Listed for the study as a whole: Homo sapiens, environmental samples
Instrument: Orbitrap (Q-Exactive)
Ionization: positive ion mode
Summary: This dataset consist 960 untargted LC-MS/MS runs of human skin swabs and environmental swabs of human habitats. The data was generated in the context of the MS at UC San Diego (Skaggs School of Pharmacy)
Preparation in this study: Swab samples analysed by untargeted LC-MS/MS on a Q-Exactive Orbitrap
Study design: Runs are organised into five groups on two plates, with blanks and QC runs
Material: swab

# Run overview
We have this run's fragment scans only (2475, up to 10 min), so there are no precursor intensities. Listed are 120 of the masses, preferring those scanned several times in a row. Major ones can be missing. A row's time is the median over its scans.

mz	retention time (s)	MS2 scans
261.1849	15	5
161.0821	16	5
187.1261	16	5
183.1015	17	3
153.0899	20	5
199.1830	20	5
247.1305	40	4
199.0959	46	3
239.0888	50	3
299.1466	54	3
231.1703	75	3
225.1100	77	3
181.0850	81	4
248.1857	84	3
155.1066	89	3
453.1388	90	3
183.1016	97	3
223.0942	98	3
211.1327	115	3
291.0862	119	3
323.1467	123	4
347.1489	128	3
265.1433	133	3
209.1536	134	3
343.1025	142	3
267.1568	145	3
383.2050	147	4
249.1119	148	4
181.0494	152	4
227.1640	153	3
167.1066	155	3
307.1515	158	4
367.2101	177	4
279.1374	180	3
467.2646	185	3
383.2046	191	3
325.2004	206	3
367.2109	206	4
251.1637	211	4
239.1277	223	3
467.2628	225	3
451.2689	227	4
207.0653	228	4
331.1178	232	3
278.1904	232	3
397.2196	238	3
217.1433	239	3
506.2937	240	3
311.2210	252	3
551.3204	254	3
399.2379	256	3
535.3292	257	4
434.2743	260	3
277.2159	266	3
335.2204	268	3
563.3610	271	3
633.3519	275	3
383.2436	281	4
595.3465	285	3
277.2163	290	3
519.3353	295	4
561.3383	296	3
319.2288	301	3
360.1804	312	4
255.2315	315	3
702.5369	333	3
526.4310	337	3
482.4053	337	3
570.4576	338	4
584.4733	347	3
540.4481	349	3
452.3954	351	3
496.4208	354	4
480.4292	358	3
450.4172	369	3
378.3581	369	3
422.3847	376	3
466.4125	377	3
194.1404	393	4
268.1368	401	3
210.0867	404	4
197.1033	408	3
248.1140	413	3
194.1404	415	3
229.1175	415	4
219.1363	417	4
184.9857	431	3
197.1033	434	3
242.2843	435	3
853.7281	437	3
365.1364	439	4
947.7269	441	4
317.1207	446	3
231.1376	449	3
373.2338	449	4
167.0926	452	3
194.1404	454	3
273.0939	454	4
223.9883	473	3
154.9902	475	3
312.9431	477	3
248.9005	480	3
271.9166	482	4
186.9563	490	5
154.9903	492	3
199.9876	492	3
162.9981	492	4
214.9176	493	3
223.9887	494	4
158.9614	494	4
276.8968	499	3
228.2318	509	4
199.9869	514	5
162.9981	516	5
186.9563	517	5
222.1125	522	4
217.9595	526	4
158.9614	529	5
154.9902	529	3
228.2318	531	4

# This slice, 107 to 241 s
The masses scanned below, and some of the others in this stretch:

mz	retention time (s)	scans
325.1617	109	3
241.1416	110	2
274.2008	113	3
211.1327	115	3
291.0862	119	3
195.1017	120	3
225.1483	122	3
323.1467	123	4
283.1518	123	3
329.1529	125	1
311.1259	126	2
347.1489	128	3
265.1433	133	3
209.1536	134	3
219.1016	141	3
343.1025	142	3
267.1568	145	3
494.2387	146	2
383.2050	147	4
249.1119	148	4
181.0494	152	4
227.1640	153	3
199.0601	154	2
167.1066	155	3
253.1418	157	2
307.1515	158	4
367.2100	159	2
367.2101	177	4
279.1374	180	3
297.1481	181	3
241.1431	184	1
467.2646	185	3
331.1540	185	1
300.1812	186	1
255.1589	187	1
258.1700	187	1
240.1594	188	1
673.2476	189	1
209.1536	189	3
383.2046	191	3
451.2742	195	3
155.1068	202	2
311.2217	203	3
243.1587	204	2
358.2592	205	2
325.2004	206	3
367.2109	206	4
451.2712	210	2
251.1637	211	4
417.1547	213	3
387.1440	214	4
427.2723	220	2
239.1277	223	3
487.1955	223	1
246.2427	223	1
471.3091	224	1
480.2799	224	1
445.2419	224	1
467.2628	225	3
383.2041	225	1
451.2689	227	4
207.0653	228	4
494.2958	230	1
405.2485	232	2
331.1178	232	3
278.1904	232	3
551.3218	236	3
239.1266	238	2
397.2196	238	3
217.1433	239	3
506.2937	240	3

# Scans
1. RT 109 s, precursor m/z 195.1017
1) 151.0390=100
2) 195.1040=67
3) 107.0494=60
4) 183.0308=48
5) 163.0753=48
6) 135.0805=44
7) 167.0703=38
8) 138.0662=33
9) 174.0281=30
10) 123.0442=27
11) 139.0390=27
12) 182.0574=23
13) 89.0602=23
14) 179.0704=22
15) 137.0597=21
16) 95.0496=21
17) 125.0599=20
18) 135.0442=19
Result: Losses from the precursor: C2H4 to 167.0703, CH4O to 163.0753, C4H8 to 139.0390, C2H4O2 to 135.0805. Small ions: 139.0390 C7H7O3+, 138.0662 C6H8N3O+, 135.0805 C9H11O+, 125.0599 C7H9O2+, 123.0442 C7H7O2+, 107.0494 C7H7O+, 95.0496 C6H7O+, 89.0602 C4H9O2+. Possible markers: 89.0602 (polyethylene glycol unit).

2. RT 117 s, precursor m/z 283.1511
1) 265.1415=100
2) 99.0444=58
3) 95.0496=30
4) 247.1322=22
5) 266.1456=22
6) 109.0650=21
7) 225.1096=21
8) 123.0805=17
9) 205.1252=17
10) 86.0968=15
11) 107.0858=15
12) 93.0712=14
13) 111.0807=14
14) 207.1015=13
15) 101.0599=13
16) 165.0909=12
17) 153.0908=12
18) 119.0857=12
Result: Losses from the precursor: H2O to 265.1415. Small ions: 119.0857 C9H11+, 111.0807 C7H11O+, 107.0858 C8H11+, 101.0599 C5H9O2+, 99.0444 C5H7O2+, 86.0968 C5H12N+. Possible markers: 86.0968 (leucine or isoleucine immonium).

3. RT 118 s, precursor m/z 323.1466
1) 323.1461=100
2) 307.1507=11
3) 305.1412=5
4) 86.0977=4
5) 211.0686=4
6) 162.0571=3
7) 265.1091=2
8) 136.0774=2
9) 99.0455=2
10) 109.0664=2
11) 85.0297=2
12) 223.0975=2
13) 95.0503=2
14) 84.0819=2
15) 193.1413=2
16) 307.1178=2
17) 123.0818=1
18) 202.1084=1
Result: Unknown.

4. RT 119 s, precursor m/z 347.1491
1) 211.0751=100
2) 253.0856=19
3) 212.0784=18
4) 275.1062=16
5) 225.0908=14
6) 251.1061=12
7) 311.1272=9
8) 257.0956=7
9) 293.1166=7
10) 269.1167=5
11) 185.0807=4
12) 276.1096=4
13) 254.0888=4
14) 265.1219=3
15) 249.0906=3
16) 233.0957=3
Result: Tentatively Oc1ccc2cc1-c1cc(ccc1O)CC(O)C(O)CC(O)C(O)C2 or a related isomer (C19H22O6, [M+H]+). Confidence 0.51.
Assigned peaks: 311.1272 C19H19O4+ (loss of 2 H2O); 293.1166 C19H17O3+ (loss of 3 H2O); 275.1062 C19H15O2+; 269.1167 C17H17O3+ (loss of C2H6O3); 257.0956 C19H13O+; 253.0856 C16H13O3+; 251.1061 C17H15O2+; 225.0908 C15H13O2+; 211.0751 C14H11O2+; 185.0807 C9H13O4+
Ranked candidates for C19H22O6 [M+H]+: Oc1ccc2cc1-c1cc(ccc1O)CC(O)C(O)CC(O)C(O)C2, p=35%; Oc1ccc2cc1-c1cc(ccc1O)CC(O)C(O)C(O)CC(O)C2, p=11%; other, p=54%

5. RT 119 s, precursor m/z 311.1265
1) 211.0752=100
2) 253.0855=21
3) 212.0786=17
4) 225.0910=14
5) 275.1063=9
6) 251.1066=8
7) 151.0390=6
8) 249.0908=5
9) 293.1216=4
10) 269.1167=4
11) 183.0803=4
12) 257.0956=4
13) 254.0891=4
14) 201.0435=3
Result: Best ion formula, uncertain: C19H19O4+. This spectrum alone may not be enough to confirm it. Confidence 0.57.
Assigned peaks: 275.1063 C19H15O2+ (loss of 2 H2O); 269.1167 C17H17O3+ (loss of C2H2O); 253.0855 C16H13O3+ (loss of C3H6O); 251.1066 C17H15O2+ (loss of C2H4O2); 249.0908 C17H13O2+ (loss of C2H6O2); 225.0910 C15H13O2+ (loss of C4H6O2); 211.0752 C14H11O2+; 151.0390 C8H7O3+

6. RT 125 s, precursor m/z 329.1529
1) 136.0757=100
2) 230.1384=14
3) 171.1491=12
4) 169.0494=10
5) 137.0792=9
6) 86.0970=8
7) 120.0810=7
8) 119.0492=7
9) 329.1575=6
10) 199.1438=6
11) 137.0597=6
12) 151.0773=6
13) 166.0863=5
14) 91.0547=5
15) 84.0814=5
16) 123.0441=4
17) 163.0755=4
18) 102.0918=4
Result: Ranked ion formulas (unconfirmed): C15H25N2O4S+ 0.39. Small ions: 171.1491 C9H19N2O+, 136.0757 C8H10NO+, 120.0810 C8H10N+, 91.0547 C7H7+, 86.0970 C5H12N+. Possible markers: 136.0757 (tyrosine immonium).

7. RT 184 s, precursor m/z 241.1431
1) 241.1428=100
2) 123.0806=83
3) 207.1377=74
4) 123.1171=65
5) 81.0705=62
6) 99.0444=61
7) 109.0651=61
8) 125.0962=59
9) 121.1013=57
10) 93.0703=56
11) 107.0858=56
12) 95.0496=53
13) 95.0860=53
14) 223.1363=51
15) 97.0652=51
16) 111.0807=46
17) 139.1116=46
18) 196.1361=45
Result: The ion is C13H21O4+. Confidence 0.92.
Assigned peaks: 241.1428 precursor; 139.1116 C9H15O+; 123.1171 C9H15+; 121.1013 C9H13+; 111.0807 C7H11O+; 109.0651 C7H9O+; 107.0858 C8H11+; 99.0444 C5H7O2+; 97.0652 C6H9O+; 95.0860 C7H11+; 95.0496 C6H7O+; 93.0703 C7H9+; 81.0705 C6H9+

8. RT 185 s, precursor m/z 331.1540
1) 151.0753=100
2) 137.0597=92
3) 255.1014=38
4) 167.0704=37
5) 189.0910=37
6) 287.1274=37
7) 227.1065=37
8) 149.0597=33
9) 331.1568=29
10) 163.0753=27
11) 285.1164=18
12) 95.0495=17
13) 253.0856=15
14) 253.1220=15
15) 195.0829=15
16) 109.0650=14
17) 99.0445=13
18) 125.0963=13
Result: Likely formula C19H22O5 ([M+H]+, ion C19H23O5+). Confidence 0.95.
Assigned peaks: 331.1568 precursor; 287.1274 C17H19O4+ (loss of C2H4O); 255.1014 C16H15O3+ (loss of C3H8O2); 253.1220 C17H17O2+ (loss of C2H6O3); 253.0856 C16H13O3+; 227.1065 C15H15O2+; 189.0910 C12H13O2+; 167.0704 C9H11O3+; 163.0753 C10H11O2+; 151.0753 C9H11O2+; 149.0597 C9H9O2+; 137.0597 C8H9O2+; 109.0650 C7H9O+; 99.0445 C5H7O2+; 95.0495 C6H7O+

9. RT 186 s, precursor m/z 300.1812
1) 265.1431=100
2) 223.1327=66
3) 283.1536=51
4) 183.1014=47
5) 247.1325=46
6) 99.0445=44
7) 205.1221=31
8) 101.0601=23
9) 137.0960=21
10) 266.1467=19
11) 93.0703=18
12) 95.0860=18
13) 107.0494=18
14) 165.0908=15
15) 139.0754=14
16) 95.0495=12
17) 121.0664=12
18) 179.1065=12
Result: Likely formula C15H22O5 ([M+NH4]+, ion C15H26NO5+). Confidence 0.98.
Assigned peaks: 283.1536 C15H23O5+ (loss of NH3); 265.1431 C15H21O4+ (loss of H2O + NH3); 247.1325 C15H19O3+ (loss of 2 H2O + NH3); 223.1327 C13H19O3+ (loss of C2H7NO2); 205.1221 C13H17O2+; 183.1014 C10H15O3+; 179.1065 C11H15O2+; 165.0908 C10H13O2+; 139.0754 C8H11O2+; 137.0960 C9H13O+; 107.0494 C7H7O+; 101.0601 C5H9O2+; 99.0445 C5H7O2+; 95.0860 C7H11+; 95.0495 C6H7O+; 93.0703 C7H9+

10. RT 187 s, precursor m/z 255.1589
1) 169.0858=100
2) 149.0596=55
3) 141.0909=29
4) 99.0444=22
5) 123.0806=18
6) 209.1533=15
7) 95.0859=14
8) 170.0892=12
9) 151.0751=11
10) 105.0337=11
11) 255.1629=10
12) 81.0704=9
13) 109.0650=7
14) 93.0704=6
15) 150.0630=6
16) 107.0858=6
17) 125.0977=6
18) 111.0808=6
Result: The ion is C14H23O4+. Confidence 0.99.
Assigned peaks: 209.1533 C13H21O2+ (loss of CH2O2); 169.0858 C9H13O3+ (loss of C5H10O); 151.0751 C9H11O2+; 141.0909 C8H13O2+; 111.0808 C7H11O+; 109.0650 C7H9O+; 107.0858 C8H11+; 105.0337 C7H5O+; 99.0444 C5H7O2+; 95.0859 C7H11+; 93.0704 C7H9+; 81.0704 C6H9+

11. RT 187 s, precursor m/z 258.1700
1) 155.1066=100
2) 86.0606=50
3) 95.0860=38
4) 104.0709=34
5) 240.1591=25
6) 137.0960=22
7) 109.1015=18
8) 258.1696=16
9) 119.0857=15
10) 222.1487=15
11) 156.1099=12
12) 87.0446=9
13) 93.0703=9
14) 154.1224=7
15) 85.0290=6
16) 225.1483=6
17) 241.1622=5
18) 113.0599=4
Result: Likely formula C13H23NO4 ([M+H]+, ion C13H24NO4+). Confidence 0.89.
Assigned peaks: 258.1696 precursor; 240.1591 C13H22NO3+ (loss of H2O); 222.1487 C13H20NO2+ (loss of 2 H2O); 155.1066 C9H15O2+; 154.1224 C9H16NO+; 137.0960 C9H13O+; 119.0857 C9H11+; 113.0599 C6H9O2+; 109.1015 C8H13+; 104.0709 C4H10NO2+; 95.0860 C7H11+; 93.0703 C7H9+; 87.0446 C4H7O2+; 86.0606 C4H8NO+; 85.0290 C4H5O2+

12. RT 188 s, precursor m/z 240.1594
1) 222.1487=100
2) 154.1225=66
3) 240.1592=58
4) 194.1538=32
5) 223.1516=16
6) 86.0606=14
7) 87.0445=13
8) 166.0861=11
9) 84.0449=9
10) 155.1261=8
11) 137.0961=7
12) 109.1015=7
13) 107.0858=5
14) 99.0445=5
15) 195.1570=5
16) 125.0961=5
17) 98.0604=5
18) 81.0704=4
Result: Elutes with scan 11, and the two masses fit one molecule, C13H23NO4, as [M+H]+ there and [M+H-H2O]+ here. That would make the ion C13H22NO3+.
Assigned peaks: 240.1592 precursor; 222.1487 C13H20NO2+ (loss of H2O); 194.1538 C12H20NO+ (loss of CH2O2); 166.0861 C9H12NO2+ (loss of C4H10O); 154.1225 C9H16NO+ (loss of C4H6O2); 137.0961 C9H13O+; 109.1015 C8H13+; 107.0858 C8H11+; 99.0445 C5H7O2+; 98.0604 C5H8NO+; 87.0445 C4H7O2+; 86.0606 C4H8NO+; 84.0449 C4H6NO+; 81.0704 C6H9+

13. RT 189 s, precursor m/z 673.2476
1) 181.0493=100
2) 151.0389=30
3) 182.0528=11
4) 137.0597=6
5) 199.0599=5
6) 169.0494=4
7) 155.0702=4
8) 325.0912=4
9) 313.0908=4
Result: The ion is C34H41O14+. Confidence 0.97.
Assigned peaks: 199.0599 C9H11O5+; 181.0493 C9H9O4+; 151.0389 C8H7O3+; 137.0597 C8H9O2+

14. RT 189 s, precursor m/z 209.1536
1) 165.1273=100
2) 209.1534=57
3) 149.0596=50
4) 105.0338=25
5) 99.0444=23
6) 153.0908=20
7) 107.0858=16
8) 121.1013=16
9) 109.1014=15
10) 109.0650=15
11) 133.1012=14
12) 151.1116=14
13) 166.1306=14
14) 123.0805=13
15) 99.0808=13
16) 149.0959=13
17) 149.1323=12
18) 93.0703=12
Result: The ion is C13H21O2+. Confidence 0.98.
Assigned peaks: 209.1534 precursor; 165.1273 C11H17O+ (loss of C2H4O); 153.0908 C9H13O2+ (loss of C4H8); 151.1116 C10H15O+ (loss of C3H6O); 149.1323 C11H17+ (loss of C2H4O2); 149.0959 C10H13O+ (loss of C3H8O); 133.1012 C10H13+ (loss of C3H8O2); 121.1013 C9H13+ (loss of C4H8O2); 109.1014 C8H13+; 109.0650 C7H9O+; 107.0858 C8H11+; 105.0338 C7H5O+; 99.0808 C6H11O+; 99.0444 C5H7O2+; 93.0703 C7H9+

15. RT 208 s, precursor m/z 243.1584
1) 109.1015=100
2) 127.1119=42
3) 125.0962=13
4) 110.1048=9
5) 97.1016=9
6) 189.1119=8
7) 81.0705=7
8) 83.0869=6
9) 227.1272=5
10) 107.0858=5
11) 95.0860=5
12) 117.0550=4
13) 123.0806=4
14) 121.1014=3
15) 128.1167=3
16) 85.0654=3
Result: Likely formula C13H22O4 ([M+H]+, ion C13H23O4+). Confidence 0.79.
Assigned peaks: 227.1272 C12H19O4+ (loss of CH4); 189.1119 C9H17O4+ (loss of C4H6); 127.1119 C8H15O+; 109.1015 C8H13+; 107.0858 C8H11+; 97.1016 C7H13+; 95.0860 C7H11+; 81.0705 C6H9+

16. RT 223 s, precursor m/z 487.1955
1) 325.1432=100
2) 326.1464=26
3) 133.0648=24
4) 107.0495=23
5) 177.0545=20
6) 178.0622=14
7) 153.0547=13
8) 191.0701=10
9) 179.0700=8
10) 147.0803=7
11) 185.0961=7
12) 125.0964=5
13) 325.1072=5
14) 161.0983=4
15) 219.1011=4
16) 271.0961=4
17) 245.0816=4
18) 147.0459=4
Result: Best ion formula, uncertain: C26H31O9+. A better scan would help confirm this. Confidence 0.73.
Assigned peaks: 325.1432 C20H21O4+; 325.1072 C19H17O5+; 271.0961 C16H15O4+; 219.1011 C13H15O3+; 191.0701 C11H11O3+; 185.0961 C13H13O+; 179.0700 C10H11O3+; 178.0622 C10H10O3+•; 177.0545 C10H9O3+; 153.0547 C8H9O3+; 147.0803 C10H11O+; 133.0648 C9H9O+; 107.0495 C7H7O+

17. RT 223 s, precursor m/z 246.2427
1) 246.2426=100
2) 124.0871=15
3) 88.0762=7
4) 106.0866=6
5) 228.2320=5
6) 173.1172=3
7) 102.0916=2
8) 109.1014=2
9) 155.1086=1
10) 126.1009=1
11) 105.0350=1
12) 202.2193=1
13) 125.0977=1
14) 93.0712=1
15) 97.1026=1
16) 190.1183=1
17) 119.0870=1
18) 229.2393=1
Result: The ion is C14H32NO2+. Confidence 0.97.
Assigned peaks: 246.2426 precursor; 228.2320 C14H30NO+ (loss of H2O); 109.1014 C8H13+

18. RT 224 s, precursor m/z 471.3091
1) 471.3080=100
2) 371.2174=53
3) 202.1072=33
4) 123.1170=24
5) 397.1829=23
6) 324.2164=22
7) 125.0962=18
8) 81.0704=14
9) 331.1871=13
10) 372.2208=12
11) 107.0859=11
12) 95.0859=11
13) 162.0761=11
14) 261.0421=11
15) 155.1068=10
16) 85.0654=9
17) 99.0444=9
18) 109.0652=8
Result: Small ions: 155.1068 C9H15O2+, 123.1170 C9H15+, 109.0652 C7H9O+, 107.0859 C8H11+, 99.0444 C5H7O2+, 95.0859 C7H11+, 85.0654 C5H9O+, 81.0704 C6H9+.

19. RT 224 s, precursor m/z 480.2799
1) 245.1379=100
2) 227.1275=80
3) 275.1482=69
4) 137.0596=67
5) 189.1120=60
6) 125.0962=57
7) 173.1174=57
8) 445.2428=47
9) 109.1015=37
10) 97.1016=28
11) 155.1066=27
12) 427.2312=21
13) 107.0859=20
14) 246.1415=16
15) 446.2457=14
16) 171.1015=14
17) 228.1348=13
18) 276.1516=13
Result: Best ion formula, uncertain: C22H42NO10+.
Assigned peaks: 445.2428 C22H37O9+ (loss of H2O + NH3); 427.2312 C22H35O8+ (loss of 2 H2O + NH3); 275.1482 C13H23O6+; 245.1379 C12H21O5+; 227.1275 C12H19O4+; 189.1120 C9H17O4+; 173.1174 C9H17O3+; 171.1015 C9H15O3+; 155.1066 C9H15O2+; 137.0596 C8H9O2+; 109.1015 C8H13+; 107.0859 C8H11+; 97.1016 C7H13+

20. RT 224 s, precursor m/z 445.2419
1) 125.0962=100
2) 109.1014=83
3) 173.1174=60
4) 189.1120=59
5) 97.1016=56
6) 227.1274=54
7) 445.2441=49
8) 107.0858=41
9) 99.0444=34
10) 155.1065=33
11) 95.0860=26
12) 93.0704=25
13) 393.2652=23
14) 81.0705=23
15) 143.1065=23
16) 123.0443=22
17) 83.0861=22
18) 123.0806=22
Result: Likely formula C22H36O9 ([M+H]+, ion C22H37O9+). Confidence 0.71.
Assigned peaks: 445.2441 precursor; 227.1274 C12H19O4+; 189.1120 C9H17O4+; 173.1174 C9H17O3+; 155.1065 C9H15O2+; 143.1065 C8H15O2+; 123.0443 C7H7O2+; 109.1014 C8H13+; 107.0858 C8H11+; 99.0444 C5H7O2+; 97.1016 C7H13+; 95.0860 C7H11+; 93.0704 C7H9+; 83.0861 C6H11+; 81.0705 C6H9+

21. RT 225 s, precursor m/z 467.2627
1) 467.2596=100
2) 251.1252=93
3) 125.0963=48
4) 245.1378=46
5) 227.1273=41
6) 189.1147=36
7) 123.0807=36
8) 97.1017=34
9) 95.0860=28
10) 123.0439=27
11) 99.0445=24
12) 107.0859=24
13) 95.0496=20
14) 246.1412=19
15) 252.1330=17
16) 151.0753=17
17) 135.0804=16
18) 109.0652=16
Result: Ranked ion formulas (unconfirmed): C24H36N4NaO4+ 0.08. Small ions: 135.0804 C9H11O+, 123.0439 C7H7O2+, 109.0652 C7H9O+, 107.0859 C8H11+, 99.0445 C5H7O2+, 97.1017 C7H13+, 95.0860 C7H11+, 95.0496 C6H7O+.

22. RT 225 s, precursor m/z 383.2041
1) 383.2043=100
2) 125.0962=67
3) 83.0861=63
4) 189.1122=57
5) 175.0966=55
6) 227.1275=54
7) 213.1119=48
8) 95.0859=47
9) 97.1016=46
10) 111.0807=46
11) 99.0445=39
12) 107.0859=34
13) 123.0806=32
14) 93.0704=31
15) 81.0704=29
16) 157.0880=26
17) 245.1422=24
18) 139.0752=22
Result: Best ion formula, uncertain: C18H32NaO7+. Another ion of the same compound would help confirm this. Confidence 0.52.
Assigned peaks: 383.2043 precursor; 227.1275 C12H19O4+; 213.1119 C11H17O4+; 189.1122 C9H17O4+; 175.0966 C8H15O4+; 139.0752 C8H11O2+; 111.0807 C7H11O+; 107.0859 C8H11+; 99.0445 C5H7O2+; 97.1016 C7H13+; 95.0859 C7H11+; 93.0704 C7H9+; 83.0861 C6H11+; 81.0704 C6H9+

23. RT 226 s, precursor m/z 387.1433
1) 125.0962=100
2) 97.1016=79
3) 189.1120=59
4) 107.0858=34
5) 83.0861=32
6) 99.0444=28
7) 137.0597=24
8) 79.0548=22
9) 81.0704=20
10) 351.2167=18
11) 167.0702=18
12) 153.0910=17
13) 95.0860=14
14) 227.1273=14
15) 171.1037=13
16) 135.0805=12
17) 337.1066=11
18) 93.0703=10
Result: Best ion formula, uncertain: C21H23O7+. A better scan would help confirm this. Confidence 0.79.
Assigned peaks: 337.1066 C20H17O5+; 189.1120 C9H17O4+; 167.0702 C9H11O3+; 153.0910 C9H13O2+; 137.0597 C8H9O2+; 135.0805 C9H11O+; 107.0858 C8H11+; 99.0444 C5H7O2+; 97.1016 C7H13+; 95.0860 C7H11+; 93.0703 C7H9+; 83.0861 C6H11+; 81.0704 C6H9+; 79.0548 C6H7+

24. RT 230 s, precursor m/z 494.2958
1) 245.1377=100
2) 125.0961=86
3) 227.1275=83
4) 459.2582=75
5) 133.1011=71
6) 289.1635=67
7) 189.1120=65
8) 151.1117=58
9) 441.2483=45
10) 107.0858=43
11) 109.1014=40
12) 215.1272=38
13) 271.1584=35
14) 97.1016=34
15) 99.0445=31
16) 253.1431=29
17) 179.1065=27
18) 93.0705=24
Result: Best ion formula, uncertain: C23H44NO10+.
Assigned peaks: 459.2582 C23H39O9+ (loss of H2O + NH3); 441.2483 C23H37O8+ (loss of 2 H2O + NH3); 253.1431 C14H21O4+; 245.1377 C12H21O5+; 227.1275 C12H19O4+; 215.1272 C11H19O4+; 189.1120 C9H17O4+; 179.1065 C11H15O2+; 151.1117 C10H15O+; 133.1011 C10H13+; 109.1014 C8H13+; 107.0858 C8H11+; 99.0445 C5H7O2+; 97.1016 C7H13+; 93.0705 C7H9+

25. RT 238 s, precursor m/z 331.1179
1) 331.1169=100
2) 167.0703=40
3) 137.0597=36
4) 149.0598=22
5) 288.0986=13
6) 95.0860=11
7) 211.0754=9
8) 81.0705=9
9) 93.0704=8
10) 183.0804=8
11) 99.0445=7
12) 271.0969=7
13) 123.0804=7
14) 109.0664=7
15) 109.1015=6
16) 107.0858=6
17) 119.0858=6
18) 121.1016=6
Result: Likely formula C18H18O6 ([M+H]+, ion C18H19O6+). Confidence 0.79.
Assigned peaks: 331.1169 precursor; 288.0986 C16H16O5+•; 271.0969 C16H15O4+ (loss of C2H4O2); 211.0754 C14H11O2+; 183.0804 C13H11O+; 167.0703 C9H11O3+; 149.0598 C9H9O2+; 137.0597 C8H9O2+; 121.1016 C9H13+; 119.0858 C9H11+; 109.1015 C8H13+; 107.0858 C8H11+; 99.0445 C5H7O2+; 95.0860 C7H11+; 93.0704 C7H9+; 81.0705 C6H9+

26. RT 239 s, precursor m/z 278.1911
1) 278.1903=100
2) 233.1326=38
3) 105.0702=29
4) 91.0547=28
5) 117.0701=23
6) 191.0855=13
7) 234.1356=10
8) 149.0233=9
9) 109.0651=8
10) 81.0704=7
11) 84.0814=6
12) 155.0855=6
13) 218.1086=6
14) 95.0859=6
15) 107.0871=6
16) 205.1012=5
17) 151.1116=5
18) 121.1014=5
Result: The ion is C20H24N+. Confidence 1.00. Class: Dibenzocycloheptenes.
Assigned peaks: 278.1903 precursor; 233.1326 C18H17+ (loss of C2H7N); 218.1086 C17H14+•; 205.1012 C16H13+ (loss of C4H11N); 191.0855 C15H11+ (loss of C5H13N); 155.0855 C12H11+; 121.1014 C9H13+; 117.0701 C9H9+; 105.0702 C8H9+; 95.0859 C7H11+; 91.0547 C7H7+; 84.0814 C5H10N+; 81.0704 C6H9+

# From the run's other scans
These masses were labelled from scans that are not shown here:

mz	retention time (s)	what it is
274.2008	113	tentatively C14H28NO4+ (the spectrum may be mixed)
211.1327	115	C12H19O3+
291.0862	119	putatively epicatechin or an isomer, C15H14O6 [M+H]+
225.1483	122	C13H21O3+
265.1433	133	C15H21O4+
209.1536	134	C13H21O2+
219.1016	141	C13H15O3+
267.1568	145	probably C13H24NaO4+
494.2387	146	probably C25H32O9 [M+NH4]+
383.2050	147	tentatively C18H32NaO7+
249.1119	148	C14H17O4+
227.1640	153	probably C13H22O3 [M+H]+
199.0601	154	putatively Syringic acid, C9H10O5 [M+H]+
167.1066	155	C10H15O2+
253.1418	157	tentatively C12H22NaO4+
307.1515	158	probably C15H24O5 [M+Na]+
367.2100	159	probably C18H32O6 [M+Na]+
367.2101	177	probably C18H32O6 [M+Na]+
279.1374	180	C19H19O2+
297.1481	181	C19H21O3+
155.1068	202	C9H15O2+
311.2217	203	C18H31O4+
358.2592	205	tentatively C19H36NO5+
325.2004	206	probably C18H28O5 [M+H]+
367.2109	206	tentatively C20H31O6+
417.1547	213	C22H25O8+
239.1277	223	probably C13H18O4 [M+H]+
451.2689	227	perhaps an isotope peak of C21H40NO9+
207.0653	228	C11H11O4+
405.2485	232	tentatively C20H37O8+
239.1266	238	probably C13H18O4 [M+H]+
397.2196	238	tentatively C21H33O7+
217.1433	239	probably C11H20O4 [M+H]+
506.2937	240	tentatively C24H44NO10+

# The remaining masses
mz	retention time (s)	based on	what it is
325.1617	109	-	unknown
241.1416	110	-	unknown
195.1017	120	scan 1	unknown
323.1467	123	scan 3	unknown
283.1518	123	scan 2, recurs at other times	unknown (perhaps background, or a peak's tail)
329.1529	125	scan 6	unknown
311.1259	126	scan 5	tentatively C19H19O4+
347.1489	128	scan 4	tentatively Oc1ccc2cc1-c1cc(ccc1O)CC(O)C(O)CC(O)C(O)C2 or an isomer, C19H22O6 [M+H]+
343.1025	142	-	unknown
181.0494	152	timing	probably [M+H-H2O]+ of the molecule that gives 199.0601 (putatively Syringic acid)
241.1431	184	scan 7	C13H21O4+
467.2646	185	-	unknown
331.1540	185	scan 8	probably C19H22O5 [M+H]+
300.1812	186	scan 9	probably C15H22O5 [M+NH4]+
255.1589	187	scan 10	C14H23O4+
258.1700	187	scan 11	probably C13H23NO4 [M+H]+
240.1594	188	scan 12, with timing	probably [M+H-H2O]+ of the molecule that gives 258.1700 (C13H23NO4)
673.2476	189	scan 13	C34H41O14+
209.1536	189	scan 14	C13H21O2+
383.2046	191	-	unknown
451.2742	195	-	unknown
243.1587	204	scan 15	probably C13H22O4 [M+H]+
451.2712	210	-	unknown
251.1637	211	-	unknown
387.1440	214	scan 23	tentatively C21H23O7+
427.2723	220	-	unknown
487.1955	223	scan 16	tentatively C26H31O9+
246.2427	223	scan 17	C14H32NO2+
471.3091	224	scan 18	unknown
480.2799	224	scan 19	tentatively C22H42NO10+
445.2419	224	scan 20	probably C22H36O9 [M+H]+
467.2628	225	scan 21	unknown
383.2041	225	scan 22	tentatively C18H32NaO7+
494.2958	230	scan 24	tentatively C23H44NO10+
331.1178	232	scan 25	probably C18H18O6 [M+H]+
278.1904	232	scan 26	C20H24N+
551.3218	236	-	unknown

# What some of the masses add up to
- At 154 s, 2 masses probably come from one molecule, putatively Syringic acid (C9H10O5): 199.0601 [M+H]+ and 181.0494 [M+H-H2O]+.
- At 187 s, 2 masses probably come from one molecule, C13H23NO4: 258.1700 [M+H]+ and 240.1594 [M+H-H2O]+.